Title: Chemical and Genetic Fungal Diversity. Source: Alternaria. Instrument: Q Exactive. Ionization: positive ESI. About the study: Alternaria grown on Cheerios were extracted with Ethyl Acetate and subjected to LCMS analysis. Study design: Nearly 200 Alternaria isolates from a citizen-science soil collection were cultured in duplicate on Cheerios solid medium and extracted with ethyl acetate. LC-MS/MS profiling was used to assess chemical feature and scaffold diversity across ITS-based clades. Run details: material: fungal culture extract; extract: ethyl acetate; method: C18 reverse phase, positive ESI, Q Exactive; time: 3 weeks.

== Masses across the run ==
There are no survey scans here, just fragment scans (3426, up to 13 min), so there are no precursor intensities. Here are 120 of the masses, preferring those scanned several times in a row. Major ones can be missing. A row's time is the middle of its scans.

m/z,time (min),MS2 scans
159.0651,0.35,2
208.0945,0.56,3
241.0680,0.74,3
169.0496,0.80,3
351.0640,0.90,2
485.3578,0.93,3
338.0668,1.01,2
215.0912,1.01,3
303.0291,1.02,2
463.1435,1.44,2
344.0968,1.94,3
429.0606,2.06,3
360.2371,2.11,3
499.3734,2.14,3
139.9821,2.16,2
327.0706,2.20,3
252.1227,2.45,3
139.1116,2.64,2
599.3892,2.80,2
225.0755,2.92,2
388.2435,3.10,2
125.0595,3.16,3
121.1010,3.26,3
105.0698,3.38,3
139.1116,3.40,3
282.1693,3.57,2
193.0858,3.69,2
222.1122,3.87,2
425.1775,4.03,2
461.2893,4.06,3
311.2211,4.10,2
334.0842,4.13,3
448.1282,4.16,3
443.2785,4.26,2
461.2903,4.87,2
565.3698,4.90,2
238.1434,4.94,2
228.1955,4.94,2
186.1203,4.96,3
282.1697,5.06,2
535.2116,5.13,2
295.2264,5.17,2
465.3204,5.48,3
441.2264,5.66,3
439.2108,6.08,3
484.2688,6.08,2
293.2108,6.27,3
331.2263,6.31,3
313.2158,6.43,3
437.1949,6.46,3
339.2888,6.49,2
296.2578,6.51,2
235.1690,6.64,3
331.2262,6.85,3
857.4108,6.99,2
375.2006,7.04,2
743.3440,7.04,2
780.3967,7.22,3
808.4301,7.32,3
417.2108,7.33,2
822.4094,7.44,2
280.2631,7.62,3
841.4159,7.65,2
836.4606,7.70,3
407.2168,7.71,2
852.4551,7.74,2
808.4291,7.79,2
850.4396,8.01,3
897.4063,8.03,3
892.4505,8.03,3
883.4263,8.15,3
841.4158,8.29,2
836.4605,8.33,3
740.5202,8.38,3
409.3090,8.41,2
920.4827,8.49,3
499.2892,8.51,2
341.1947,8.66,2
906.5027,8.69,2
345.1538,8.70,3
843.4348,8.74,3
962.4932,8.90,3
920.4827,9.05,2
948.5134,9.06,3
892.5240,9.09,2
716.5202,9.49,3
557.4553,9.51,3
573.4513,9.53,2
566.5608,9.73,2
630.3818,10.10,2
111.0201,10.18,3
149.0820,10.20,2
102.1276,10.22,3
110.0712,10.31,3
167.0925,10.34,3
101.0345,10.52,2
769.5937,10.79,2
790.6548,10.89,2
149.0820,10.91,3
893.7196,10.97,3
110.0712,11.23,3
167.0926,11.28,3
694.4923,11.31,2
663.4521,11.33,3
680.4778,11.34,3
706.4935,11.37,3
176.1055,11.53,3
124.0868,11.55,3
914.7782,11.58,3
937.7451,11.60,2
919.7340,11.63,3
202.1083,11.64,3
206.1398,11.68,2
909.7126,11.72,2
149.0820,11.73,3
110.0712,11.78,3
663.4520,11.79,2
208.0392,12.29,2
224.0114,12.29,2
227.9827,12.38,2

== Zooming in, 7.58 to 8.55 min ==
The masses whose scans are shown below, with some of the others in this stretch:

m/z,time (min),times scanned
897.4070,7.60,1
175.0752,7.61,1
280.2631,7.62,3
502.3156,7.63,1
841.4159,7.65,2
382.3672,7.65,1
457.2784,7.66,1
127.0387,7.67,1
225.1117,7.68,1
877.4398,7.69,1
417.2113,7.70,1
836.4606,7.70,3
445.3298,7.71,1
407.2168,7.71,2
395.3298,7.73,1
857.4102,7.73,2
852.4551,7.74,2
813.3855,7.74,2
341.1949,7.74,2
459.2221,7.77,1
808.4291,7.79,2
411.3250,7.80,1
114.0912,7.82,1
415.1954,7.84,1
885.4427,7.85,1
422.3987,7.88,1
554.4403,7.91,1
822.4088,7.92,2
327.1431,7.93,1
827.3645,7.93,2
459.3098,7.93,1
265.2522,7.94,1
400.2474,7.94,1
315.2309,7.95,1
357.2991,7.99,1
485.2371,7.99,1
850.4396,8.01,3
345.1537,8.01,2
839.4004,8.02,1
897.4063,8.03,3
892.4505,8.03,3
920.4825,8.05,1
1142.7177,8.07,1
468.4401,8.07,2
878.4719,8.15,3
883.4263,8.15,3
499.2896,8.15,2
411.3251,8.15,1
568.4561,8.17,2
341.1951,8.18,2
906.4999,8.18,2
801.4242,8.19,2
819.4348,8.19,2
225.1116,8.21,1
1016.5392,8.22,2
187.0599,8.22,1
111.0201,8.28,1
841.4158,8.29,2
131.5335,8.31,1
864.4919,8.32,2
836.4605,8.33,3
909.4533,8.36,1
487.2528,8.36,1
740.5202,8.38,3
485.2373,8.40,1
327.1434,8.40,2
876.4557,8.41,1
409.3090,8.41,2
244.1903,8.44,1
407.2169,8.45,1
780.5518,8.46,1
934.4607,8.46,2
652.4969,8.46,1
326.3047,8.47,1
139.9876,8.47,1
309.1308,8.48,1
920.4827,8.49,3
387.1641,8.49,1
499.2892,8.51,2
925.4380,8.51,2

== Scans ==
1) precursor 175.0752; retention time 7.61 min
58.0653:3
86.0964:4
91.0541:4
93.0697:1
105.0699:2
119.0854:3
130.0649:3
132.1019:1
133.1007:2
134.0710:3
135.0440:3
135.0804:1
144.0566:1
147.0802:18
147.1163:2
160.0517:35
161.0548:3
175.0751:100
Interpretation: Losses from the precursor: CO to 147.0802. Fragments with one fitting formula: 134.0710 C7H8N3+, 130.0649 C9H8N+, 119.0854 C9H11+, 105.0699 C8H9+, 91.0541 C7H7+, 86.0964 C5H12N+, 58.0653 C3H8N+. Formula: undetermined. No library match.

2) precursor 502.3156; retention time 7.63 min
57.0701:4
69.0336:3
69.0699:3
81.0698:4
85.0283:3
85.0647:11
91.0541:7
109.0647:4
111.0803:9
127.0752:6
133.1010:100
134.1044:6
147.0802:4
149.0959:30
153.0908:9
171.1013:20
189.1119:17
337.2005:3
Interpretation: C29H40O6, [M+NH4]+: CCCc1ccc(C2OC(C(O)CO)C3OC(c4ccc(CCC)cc4)OC(CCC)C3O2)cc1 or an isomer (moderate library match). Class: Benzenoids / Benzene and substituted derivatives.
Annotated peaks:
  189.1119 C9H17O4+
  171.1013 C9H15O3+
  153.0908 C9H13O2+
  149.0959 C10H13O+
  147.0802 C10H11O+
  133.1010 C10H13+
  109.0647 C7H9O+
  91.0541 C7H7+
  85.0647 C5H9O+

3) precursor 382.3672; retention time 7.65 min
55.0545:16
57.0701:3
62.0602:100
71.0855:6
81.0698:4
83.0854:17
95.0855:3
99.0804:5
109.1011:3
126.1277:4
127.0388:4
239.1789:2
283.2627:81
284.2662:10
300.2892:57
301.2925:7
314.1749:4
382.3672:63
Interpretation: NAE 22:1, C24H47NO2, [M+H]+; N-acylethanolamine by its class-specific fragments. Double-bond position and branching are not determined.
Annotated peaks:
  382.3672 precursor
  300.2892 C18H38NO2+
  283.2627 C18H35O2+
  99.0804 C6H11O+
  83.0854 C6H11+
  71.0855 C5H11+
  62.0602 C2H8NO+
  55.0545 C4H7+

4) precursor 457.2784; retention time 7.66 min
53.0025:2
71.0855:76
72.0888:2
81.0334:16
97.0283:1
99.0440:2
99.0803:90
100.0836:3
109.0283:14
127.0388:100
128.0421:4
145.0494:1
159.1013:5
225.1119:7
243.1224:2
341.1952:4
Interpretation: Ion formula C24H41O8+; adduct and structure open. Estimated probability 0.98.
Annotated peaks:
  341.1952 C18H29O6+
  225.1119 C12H17O4+
  159.1013 C8H15O3+
  127.0388 C6H7O3+
  109.0283 C6H5O2+
  99.0803 C6H11O+
  81.0334 C5H5O+
  71.0855 C5H11+

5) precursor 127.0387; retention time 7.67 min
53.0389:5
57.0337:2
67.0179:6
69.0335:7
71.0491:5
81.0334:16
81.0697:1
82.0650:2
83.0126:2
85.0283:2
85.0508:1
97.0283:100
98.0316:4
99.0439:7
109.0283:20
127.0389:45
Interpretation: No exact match. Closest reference: Vanillin, COc1cc(C=O)ccc1O ([M+H]+ 153.0546), shifted by -26.0157 (-C2H2). Formula C6H6O3, [M+H]+. Suggests C2H2 fewer. The formula is firmer than the structure.
Annotated peaks:
  127.0389 precursor
  109.0283 C6H5O2+
  99.0439 C5H7O2+
  97.0283 C5H5O2+
  85.0283 C4H5O2+
  83.0126 C4H3O2+
  81.0334 C5H5O+
  71.0491 C4H7O+
  69.0335 C4H5O+
  57.0337 C3H5O+
  53.0389 C4H5+

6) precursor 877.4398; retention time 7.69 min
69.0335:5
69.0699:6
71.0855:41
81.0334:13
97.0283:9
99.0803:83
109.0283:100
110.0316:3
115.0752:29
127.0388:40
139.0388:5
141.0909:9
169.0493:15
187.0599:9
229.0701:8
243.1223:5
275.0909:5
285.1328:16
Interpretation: Ion formula probably C42H69O19+. Estimated probability 0.67.
Annotated peaks:
  285.1328 C14H21O6+
  275.0909 C15H15O5+
  243.1223 C12H19O5+
  229.0701 C10H13O6+
  187.0599 C8H11O5+
  169.0493 C8H9O4+
  141.0909 C8H13O2+
  139.0388 C7H7O3+
  127.0388 C6H7O3+
  115.0752 C6H11O2+
  109.0283 C6H5O2+
  99.0803 C6H11O+
  97.0283 C5H5O2+
  81.0334 C5H5O+
  71.0855 C5H11+
  69.0699 C5H9+
  69.0335 C4H5O+

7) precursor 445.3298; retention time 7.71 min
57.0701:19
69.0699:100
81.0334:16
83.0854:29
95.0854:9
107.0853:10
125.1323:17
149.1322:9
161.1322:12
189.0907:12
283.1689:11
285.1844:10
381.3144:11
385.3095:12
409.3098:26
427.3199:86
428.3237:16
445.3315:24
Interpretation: Ion formula C28H45O4+; adduct and structure open. Estimated probability 1.00.
Annotated peaks:
  445.3315 precursor
  427.3199 C28H43O3+
  409.3098 C28H41O2+
  385.3095 C26H41O2+
  381.3144 C27H41O+
  285.1844 C19H25O2+
  189.0907 C12H13O2+
  161.1322 C12H17+
  149.1322 C11H17+
  125.1323 C9H17+
  107.0853 C8H11+
  95.0854 C7H11+
  83.0854 C6H11+
  81.0334 C5H5O+
  69.0699 C5H9+
  57.0701 C4H9+

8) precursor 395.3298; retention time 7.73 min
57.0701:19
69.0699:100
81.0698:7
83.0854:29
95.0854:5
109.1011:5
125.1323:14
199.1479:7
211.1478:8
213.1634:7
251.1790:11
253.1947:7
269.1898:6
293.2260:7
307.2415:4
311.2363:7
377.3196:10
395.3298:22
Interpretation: Ion formula C28H43O+; adduct and structure open. Estimated probability 1.00. Class: Steroids and steroid derivatives.
Annotated peaks:
  395.3298 precursor
  377.3196 C28H41+
  311.2363 C22H31O+
  307.2415 C23H31+
  293.2260 C22H29+
  269.1898 C19H25O+
  253.1947 C19H25+
  251.1790 C19H23+
  213.1634 C16H21+
  211.1478 C16H19+
  199.1479 C15H19+
  125.1323 C9H17+
  109.1011 C8H13+
  95.0854 C7H11+
  83.0854 C6H11+
  81.0698 C6H9+
  69.0699 C5H9+
  57.0701 C4H9+

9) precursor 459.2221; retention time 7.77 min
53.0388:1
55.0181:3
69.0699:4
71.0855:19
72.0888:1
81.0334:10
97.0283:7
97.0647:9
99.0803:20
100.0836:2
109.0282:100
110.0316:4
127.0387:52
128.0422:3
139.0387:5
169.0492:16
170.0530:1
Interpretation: Ion formula C22H35O10+; adduct and structure open. Estimated probability 0.98.
Annotated peaks:
  169.0492 C8H9O4+
  139.0387 C7H7O3+
  127.0387 C6H7O3+
  109.0282 C6H5O2+
  99.0803 C6H11O+
  97.0647 C6H9O+
  97.0283 C5H5O2+
  81.0334 C5H5O+
  71.0855 C5H11+
  69.0699 C5H9+

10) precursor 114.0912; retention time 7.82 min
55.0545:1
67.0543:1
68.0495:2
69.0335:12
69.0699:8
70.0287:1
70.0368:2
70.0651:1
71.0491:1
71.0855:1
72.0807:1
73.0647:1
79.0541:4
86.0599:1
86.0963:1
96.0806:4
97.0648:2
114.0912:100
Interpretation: Ion formula C6H12NO+; adduct and structure open. Estimated probability 1.00.
Annotated peaks:
  114.0912 precursor
  97.0648 C6H9O+
  96.0806 C6H10N+
  86.0963 C5H12N+
  86.0599 C4H8NO+
  79.0541 C6H7+
  73.0647 C4H9O+
  72.0807 C4H10N+
  71.0855 C5H11+
  71.0491 C4H7O+
  70.0651 C4H8N+
  70.0287 C3H4NO+
  69.0699 C5H9+
  69.0335 C4H5O+
  68.0495 C4H6N+
  67.0543 C5H7+
  55.0545 C4H7+

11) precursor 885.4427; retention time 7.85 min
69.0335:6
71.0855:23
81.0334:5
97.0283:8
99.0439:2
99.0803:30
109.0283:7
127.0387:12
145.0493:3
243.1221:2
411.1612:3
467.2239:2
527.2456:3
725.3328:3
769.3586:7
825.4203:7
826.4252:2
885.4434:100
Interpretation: Losses from the precursor: C2H4O2 to 825.4203. Fragments with one fitting formula: 145.0493 C6H9O4+, 127.0387 C6H7O3+, 109.0283 C6H5O2+, 99.0803 C6H11O+, 99.0439 C5H7O2+, 97.0283 C5H5O2+, 81.0334 C5H5O+, 71.0855 C5H11+, 69.0335 C4H5O+. Formula: undetermined. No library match.

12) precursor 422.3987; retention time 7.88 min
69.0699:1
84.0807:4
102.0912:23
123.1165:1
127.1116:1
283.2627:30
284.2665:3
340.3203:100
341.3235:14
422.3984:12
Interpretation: Ion formula C27H52NO2+; adduct and structure open. Estimated probability 0.96.
Annotated peaks:
  422.3984 precursor
  340.3203 C21H42NO2+
  283.2627 C18H35O2+
  102.0912 C5H12NO+
  84.0807 C5H10N+

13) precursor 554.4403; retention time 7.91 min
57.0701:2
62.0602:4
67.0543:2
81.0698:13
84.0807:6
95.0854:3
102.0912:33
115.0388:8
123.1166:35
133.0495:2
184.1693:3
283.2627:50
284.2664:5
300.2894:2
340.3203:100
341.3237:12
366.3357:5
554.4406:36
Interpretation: Ion formula C32H60NO6+; adduct and structure open. Estimated probability 0.96. Class: Fatty Acyls.
Annotated peaks:
  554.4406 precursor
  366.3357 C23H44NO2+
  340.3203 C21H42NO2+
  283.2627 C18H35O2+
  123.1166 C9H15+
  115.0388 C5H7O3+
  102.0912 C5H12NO+
  84.0807 C5H10N+
  81.0698 C6H9+
  62.0602 C2H8NO+

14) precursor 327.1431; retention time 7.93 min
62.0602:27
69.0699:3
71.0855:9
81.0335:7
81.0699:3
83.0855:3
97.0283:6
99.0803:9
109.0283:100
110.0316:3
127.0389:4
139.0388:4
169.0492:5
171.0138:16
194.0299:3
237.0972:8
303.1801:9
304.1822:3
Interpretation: Ion formula C16H23O7+; adduct and structure open. Estimated probability 0.99.
Annotated peaks:
  237.0972 C9H17O7+
  169.0492 C8H9O4+
  139.0388 C7H7O3+
  109.0283 C6H5O2+
  99.0803 C6H11O+
  97.0283 C5H5O2+
  81.0335 C5H5O+
  71.0855 C5H11+

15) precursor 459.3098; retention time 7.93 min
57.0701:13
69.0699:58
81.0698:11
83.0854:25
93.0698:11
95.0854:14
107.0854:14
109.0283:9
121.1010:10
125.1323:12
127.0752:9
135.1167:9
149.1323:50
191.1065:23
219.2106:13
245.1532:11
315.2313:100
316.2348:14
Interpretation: Ion formula C28H43O5+; adduct and structure open. Estimated probability 0.98. Class: Prenol lipids.
Annotated peaks:
  315.2313 C21H31O2+
  245.1532 C16H21O2+
  219.2106 C16H27+
  191.1065 C12H15O2+
  149.1323 C11H17+
  135.1167 C10H15+
  127.0752 C7H11O2+
  125.1323 C9H17+
  121.1010 C9H13+
  109.0283 C6H5O2+
  107.0854 C8H11+
  95.0854 C7H11+
  93.0698 C7H9+
  83.0854 C6H11+
  81.0698 C6H9+
  69.0699 C5H9+
  57.0701 C4H9+

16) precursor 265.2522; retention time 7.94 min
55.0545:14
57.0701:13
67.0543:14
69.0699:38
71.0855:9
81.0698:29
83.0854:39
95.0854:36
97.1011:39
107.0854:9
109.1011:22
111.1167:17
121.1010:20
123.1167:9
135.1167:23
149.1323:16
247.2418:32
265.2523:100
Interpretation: Ion formula C18H33O+; adduct and structure open. Estimated probability 1.00. Class: Fatty Acyls.
Annotated peaks:
  265.2523 precursor
  247.2418 C18H31+
  149.1323 C11H17+
  135.1167 C10H15+
  123.1167 C9H15+
  121.1010 C9H13+
  111.1167 C8H15+
  109.1011 C8H13+
  107.0854 C8H11+
  97.1011 C7H13+
  95.0854 C7H11+
  83.0854 C6H11+
  81.0698 C6H9+
  71.0855 C5H11+
  69.0699 C5H9+
  67.0543 C5H7+
  57.0701 C4H9+
  55.0545 C4H7+

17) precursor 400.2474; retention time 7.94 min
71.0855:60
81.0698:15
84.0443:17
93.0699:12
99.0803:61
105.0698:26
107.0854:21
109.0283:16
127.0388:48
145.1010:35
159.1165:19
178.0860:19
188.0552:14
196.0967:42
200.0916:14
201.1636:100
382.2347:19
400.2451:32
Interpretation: C24H33NO4, [M+H]+: Altersetin or an isomer (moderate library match). C1(=C(O)C2(C)C(C=CC=CC)C=CC3CC(C)CCC32)C(=O)C(C(C)O)N=C1O Could also be CC=CC=CC1C=CC2CC(C)CCC2C1(C)C(=O)c1c(O)[nH]c(C(C)O)c1O.
Annotated peaks:
  400.2451 precursor
  201.1636 C15H21+
  196.0967 C10H14NO3+
  178.0860 C10H12NO2+
  159.1165 C12H15+
  145.1010 C11H13+
  107.0854 C8H11+
  105.0698 C8H9+
  93.0699 C7H9+
  84.0443 C4H6NO+
  81.0698 C6H9+

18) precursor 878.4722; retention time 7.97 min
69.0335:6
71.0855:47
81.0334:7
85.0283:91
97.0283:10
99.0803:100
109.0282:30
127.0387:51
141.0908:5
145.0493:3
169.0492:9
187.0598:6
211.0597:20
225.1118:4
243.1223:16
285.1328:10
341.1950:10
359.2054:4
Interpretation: C42H72NO18+; most likely C42H68O18 as [M+NH4]+. No structure assigned. Estimated probability 0.93.
Annotated peaks:
  341.1950 C18H29O6+
  285.1328 C14H21O6+
  243.1223 C12H19O5+
  211.0597 C10H11O5+
  187.0598 C8H11O5+
  169.0492 C8H9O4+
  141.0908 C8H13O2+
  127.0387 C6H7O3+
  109.0282 C6H5O2+
  99.0803 C6H11O+
  97.0283 C5H5O2+
  85.0283 C4H5O2+
  81.0334 C5H5O+
  71.0855 C5H11+
  69.0335 C4H5O+

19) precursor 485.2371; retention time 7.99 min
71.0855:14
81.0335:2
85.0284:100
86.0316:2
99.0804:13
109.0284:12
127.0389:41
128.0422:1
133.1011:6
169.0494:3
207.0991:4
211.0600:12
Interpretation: Ion formula probably C24H37O10+. Estimated probability 0.69.
Annotated peaks:
  211.0600 C10H11O5+
  133.1011 C10H13+
  127.0389 C6H7O3+
  109.0284 C6H5O2+
  99.0804 C6H11O+
  85.0284 C4H5O2+
  71.0855 C5H11+

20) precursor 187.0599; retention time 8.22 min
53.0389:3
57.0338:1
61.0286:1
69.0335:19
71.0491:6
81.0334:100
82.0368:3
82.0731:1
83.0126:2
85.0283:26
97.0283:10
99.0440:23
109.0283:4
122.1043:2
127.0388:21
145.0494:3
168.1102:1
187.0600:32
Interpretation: Ion formula C8H11O5+; adduct and structure open. Estimated probability 1.00.
Annotated peaks:
  187.0600 precursor
  127.0388 C6H7O3+
  109.0283 C6H5O2+
  99.0440 C5H7O2+
  97.0283 C5H5O2+
  85.0283 C4H5O2+
  81.0334 C5H5O+
  71.0491 C4H7O+
  69.0335 C4H5O+
Possible structures for C8H12O6 [M+H-H2O]+ (probability):
  CC(=O)OC1C(O)C2COC(O2)C1O 24%
  CC(=O)OC1C2OCC(O2)C(O)C1O 23%
  none of these 53%

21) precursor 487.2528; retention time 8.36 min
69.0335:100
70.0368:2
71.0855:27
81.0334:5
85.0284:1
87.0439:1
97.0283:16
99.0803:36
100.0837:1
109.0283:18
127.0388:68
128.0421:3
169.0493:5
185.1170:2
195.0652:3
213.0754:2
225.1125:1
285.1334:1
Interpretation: Ion formula C24H39O10+; adduct and structure open. Estimated probability 0.99. Class: Saccharolipids.
Annotated peaks:
  169.0493 C8H9O4+
  127.0388 C6H7O3+
  109.0283 C6H5O2+
  99.0803 C6H11O+
  97.0283 C5H5O2+
  81.0334 C5H5O+
  71.0855 C5H11+
  69.0335 C4H5O+

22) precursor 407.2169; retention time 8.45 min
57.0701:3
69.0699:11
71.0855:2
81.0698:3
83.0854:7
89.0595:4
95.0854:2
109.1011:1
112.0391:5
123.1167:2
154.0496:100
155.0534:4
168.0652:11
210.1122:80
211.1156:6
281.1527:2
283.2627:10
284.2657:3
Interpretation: Formula candidates: C21H31N2O6+, score 0.59. Assuming C21H31N2O6+: peaks explained: 210.1122 C11H16NO3+, 168.0652 C8H10NO3+, 154.0496 C7H8NO3+, 112.0391 C5H6NO2+, 83.0854 C6H11+, 69.0699 C5H9+. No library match.

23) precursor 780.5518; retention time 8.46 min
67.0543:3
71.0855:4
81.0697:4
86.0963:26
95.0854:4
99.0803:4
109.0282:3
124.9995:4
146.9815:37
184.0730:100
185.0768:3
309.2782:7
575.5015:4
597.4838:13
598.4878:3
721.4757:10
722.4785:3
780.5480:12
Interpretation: Tentatively the lipid PC 36:5 (C44H78NO8P, [M+H]+). Estimated probability 0.67.
Annotated peaks:
  780.5480 precursor
  597.4838 C32H70O7P+
  309.2782 C20H37O2+
  184.0730 C5H15NO4P+
  86.0963 C5H12N+

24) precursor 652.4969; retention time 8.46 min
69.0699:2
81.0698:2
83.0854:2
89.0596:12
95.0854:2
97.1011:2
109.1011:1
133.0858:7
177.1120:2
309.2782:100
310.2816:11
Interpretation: Tentatively CCCCCCCCC=CCCCCCCCC(=O)OCCOCCOCCOCCOCCOCCOCCOCCO or a related isomer (C34H66O10, [M+NH4]+). Estimated probability 0.59. Class: Fatty Acyls.
Annotated peaks:
  309.2782 C20H37O2+

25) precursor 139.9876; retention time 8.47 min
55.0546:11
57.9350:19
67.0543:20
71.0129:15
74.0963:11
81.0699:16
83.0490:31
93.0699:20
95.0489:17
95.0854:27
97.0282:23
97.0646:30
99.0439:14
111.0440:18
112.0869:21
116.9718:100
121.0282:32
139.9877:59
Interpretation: Formula: undetermined. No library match.

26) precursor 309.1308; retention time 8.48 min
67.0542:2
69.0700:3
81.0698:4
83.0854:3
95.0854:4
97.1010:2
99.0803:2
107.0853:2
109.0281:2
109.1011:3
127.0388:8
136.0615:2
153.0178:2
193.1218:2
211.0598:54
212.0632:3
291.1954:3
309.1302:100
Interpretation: Ion formula probably C14H22NaO6+. This scan alone may not settle the call. Estimated probability 0.73.
Annotated peaks:
  309.1302 precursor
  211.0598 C10H11O5+
  153.0178 C7H5O4+
  127.0388 C6H7O3+
  109.1011 C8H13+
  109.0281 C6H5O2+
  95.0854 C7H11+
  83.0854 C6H11+
  81.0698 C6H9+
  69.0700 C5H9+
  67.0542 C5H7+

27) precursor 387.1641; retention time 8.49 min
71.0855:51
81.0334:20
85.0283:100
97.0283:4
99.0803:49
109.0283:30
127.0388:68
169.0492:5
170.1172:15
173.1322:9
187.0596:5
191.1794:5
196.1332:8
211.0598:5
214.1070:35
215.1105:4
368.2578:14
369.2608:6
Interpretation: Ion formula probably C18H27O9+. Estimated probability 0.63.
Annotated peaks:
  211.0598 C10H11O5+
  191.1794 C14H23+
  187.0596 C8H11O5+
  173.1322 C13H17+
  169.0492 C8H9O4+
  127.0388 C6H7O3+
  109.0283 C6H5O2+
  99.0803 C6H11O+
  97.0283 C5H5O2+
  85.0283 C4H5O2+
  81.0334 C5H5O+
  71.0855 C5H11+

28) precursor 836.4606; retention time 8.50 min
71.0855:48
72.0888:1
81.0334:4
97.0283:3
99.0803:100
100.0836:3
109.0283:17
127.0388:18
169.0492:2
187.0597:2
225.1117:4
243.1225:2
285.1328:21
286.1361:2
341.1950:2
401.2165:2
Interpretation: Fragments with one fitting formula: 127.0388 C6H7O3+, 109.0283 C6H5O2+, 99.0803 C6H11O+, 71.0855 C5H11+. Formula: undetermined. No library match.

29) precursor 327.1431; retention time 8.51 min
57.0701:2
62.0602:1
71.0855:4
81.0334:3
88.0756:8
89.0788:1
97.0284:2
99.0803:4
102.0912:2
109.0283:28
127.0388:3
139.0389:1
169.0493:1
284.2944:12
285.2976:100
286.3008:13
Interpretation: Ion formula C16H23O7+; adduct and structure open. This scan alone may not settle the call. Much of the strong signal is not assigned to this ion.

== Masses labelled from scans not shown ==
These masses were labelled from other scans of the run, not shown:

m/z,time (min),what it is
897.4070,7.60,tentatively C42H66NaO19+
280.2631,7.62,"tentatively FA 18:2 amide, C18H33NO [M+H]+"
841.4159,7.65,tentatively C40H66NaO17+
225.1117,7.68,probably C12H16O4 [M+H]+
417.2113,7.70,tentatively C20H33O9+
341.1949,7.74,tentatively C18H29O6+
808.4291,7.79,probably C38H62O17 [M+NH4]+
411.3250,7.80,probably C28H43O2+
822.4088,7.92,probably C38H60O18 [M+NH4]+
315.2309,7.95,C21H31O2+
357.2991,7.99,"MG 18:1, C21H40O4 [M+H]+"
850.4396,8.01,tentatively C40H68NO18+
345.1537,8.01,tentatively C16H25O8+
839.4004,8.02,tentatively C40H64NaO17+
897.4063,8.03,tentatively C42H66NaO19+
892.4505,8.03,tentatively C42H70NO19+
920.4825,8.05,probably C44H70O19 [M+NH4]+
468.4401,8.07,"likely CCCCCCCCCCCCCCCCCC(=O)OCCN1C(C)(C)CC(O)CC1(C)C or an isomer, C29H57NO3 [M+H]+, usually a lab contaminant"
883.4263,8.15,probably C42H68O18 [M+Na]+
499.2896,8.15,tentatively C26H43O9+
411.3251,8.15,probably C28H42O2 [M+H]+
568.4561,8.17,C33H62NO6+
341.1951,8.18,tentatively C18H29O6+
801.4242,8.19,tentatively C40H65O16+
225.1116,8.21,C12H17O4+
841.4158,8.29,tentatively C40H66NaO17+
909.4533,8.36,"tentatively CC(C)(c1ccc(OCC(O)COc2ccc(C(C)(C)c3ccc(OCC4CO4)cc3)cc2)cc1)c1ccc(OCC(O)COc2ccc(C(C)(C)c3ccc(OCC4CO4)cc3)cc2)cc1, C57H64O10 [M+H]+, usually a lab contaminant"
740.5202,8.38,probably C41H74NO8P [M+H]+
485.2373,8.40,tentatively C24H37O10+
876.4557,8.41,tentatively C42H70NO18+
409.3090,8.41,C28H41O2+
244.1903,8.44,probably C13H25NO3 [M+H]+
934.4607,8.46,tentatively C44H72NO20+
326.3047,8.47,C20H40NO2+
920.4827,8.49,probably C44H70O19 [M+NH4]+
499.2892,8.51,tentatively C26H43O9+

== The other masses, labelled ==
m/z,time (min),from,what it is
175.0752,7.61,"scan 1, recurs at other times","not assigned (perhaps background, or a peak's tail)"
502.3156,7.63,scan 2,"tentatively CCCc1ccc(C2OC(C(O)CO)C3OC(c4ccc(CCC)cc4)OC(CCC)C3O2)cc1 or an isomer, C29H40O6 [M+NH4]+"
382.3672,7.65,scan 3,"NAE 22:1, C24H47NO2 [M+H]+"
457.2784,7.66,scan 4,C24H41O8+
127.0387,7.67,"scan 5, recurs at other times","probably C6H6O3 [M+H]+ (perhaps background, or a peak's tail)"
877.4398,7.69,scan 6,tentatively C42H69O19+
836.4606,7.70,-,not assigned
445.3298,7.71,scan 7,C28H45O4+
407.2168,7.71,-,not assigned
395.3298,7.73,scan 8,C28H43O+
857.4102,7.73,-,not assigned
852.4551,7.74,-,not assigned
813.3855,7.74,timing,probably [M+Na]+ of the molecule that gives 808.4291 (C38H62O17)
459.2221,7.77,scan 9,C22H35O10+
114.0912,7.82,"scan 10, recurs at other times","C6H12NO+ (perhaps background, or a peak's tail)"
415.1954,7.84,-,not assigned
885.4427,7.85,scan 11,not assigned
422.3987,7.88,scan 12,C27H52NO2+
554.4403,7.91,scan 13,C32H60NO6+
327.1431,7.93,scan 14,C16H23O7+
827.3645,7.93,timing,probably [M+Na]+ of the molecule that gives 822.4088 (C38H60O18)
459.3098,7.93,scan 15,C28H43O5+
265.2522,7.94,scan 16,C18H33O+
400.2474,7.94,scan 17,"tentatively Altersetin or an isomer, C24H33NO4 [M+H]+"
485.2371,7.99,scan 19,tentatively C24H37O10+
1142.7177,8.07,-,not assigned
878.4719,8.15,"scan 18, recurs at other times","probably C42H68O18 [M+NH4]+ (perhaps background, or a peak's tail)"
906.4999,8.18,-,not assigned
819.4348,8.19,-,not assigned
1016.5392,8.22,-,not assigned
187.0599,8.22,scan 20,C8H11O5+
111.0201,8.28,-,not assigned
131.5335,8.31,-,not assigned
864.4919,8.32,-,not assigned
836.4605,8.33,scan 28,not assigned
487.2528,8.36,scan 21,C24H39O10+
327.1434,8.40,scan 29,probably C16H23O7+ (the spectrum may be mixed)
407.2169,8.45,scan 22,not assigned
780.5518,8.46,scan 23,"tentatively PC 36:5, C44H78NO8P [M+H]+"
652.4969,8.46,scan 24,"tentatively CCCCCCCCC=CCCCCCCCC(=O)OCCOCCOCCOCCOCCOCCOCCOCCO or an isomer, C34H66O10 [M+NH4]+, usually a lab contaminant"
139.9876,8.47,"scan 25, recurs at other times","not assigned (perhaps background, or a peak's tail)"
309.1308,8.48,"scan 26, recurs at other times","tentatively C14H22NaO6+ (perhaps background, or a peak's tail)"
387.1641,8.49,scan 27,tentatively C18H27O9+
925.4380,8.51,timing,probably [M+Na]+ of the molecule that gives 920.4827 (C44H70O19)

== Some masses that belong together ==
- At 7.79 min, 2 masses probably come from one molecule, C38H62O17: 808.4291 [M+NH4]+ and 813.3855 [M+Na]+.
- At 7.92 min, 2 masses probably come from one molecule, C38H60O18: 822.4088 [M+NH4]+ and 827.3645 [M+Na]+.
- At 8.49 min, 2 masses probably come from one molecule, C44H70O19: 920.4827 [M+NH4]+ and 925.4380 [M+Na]+.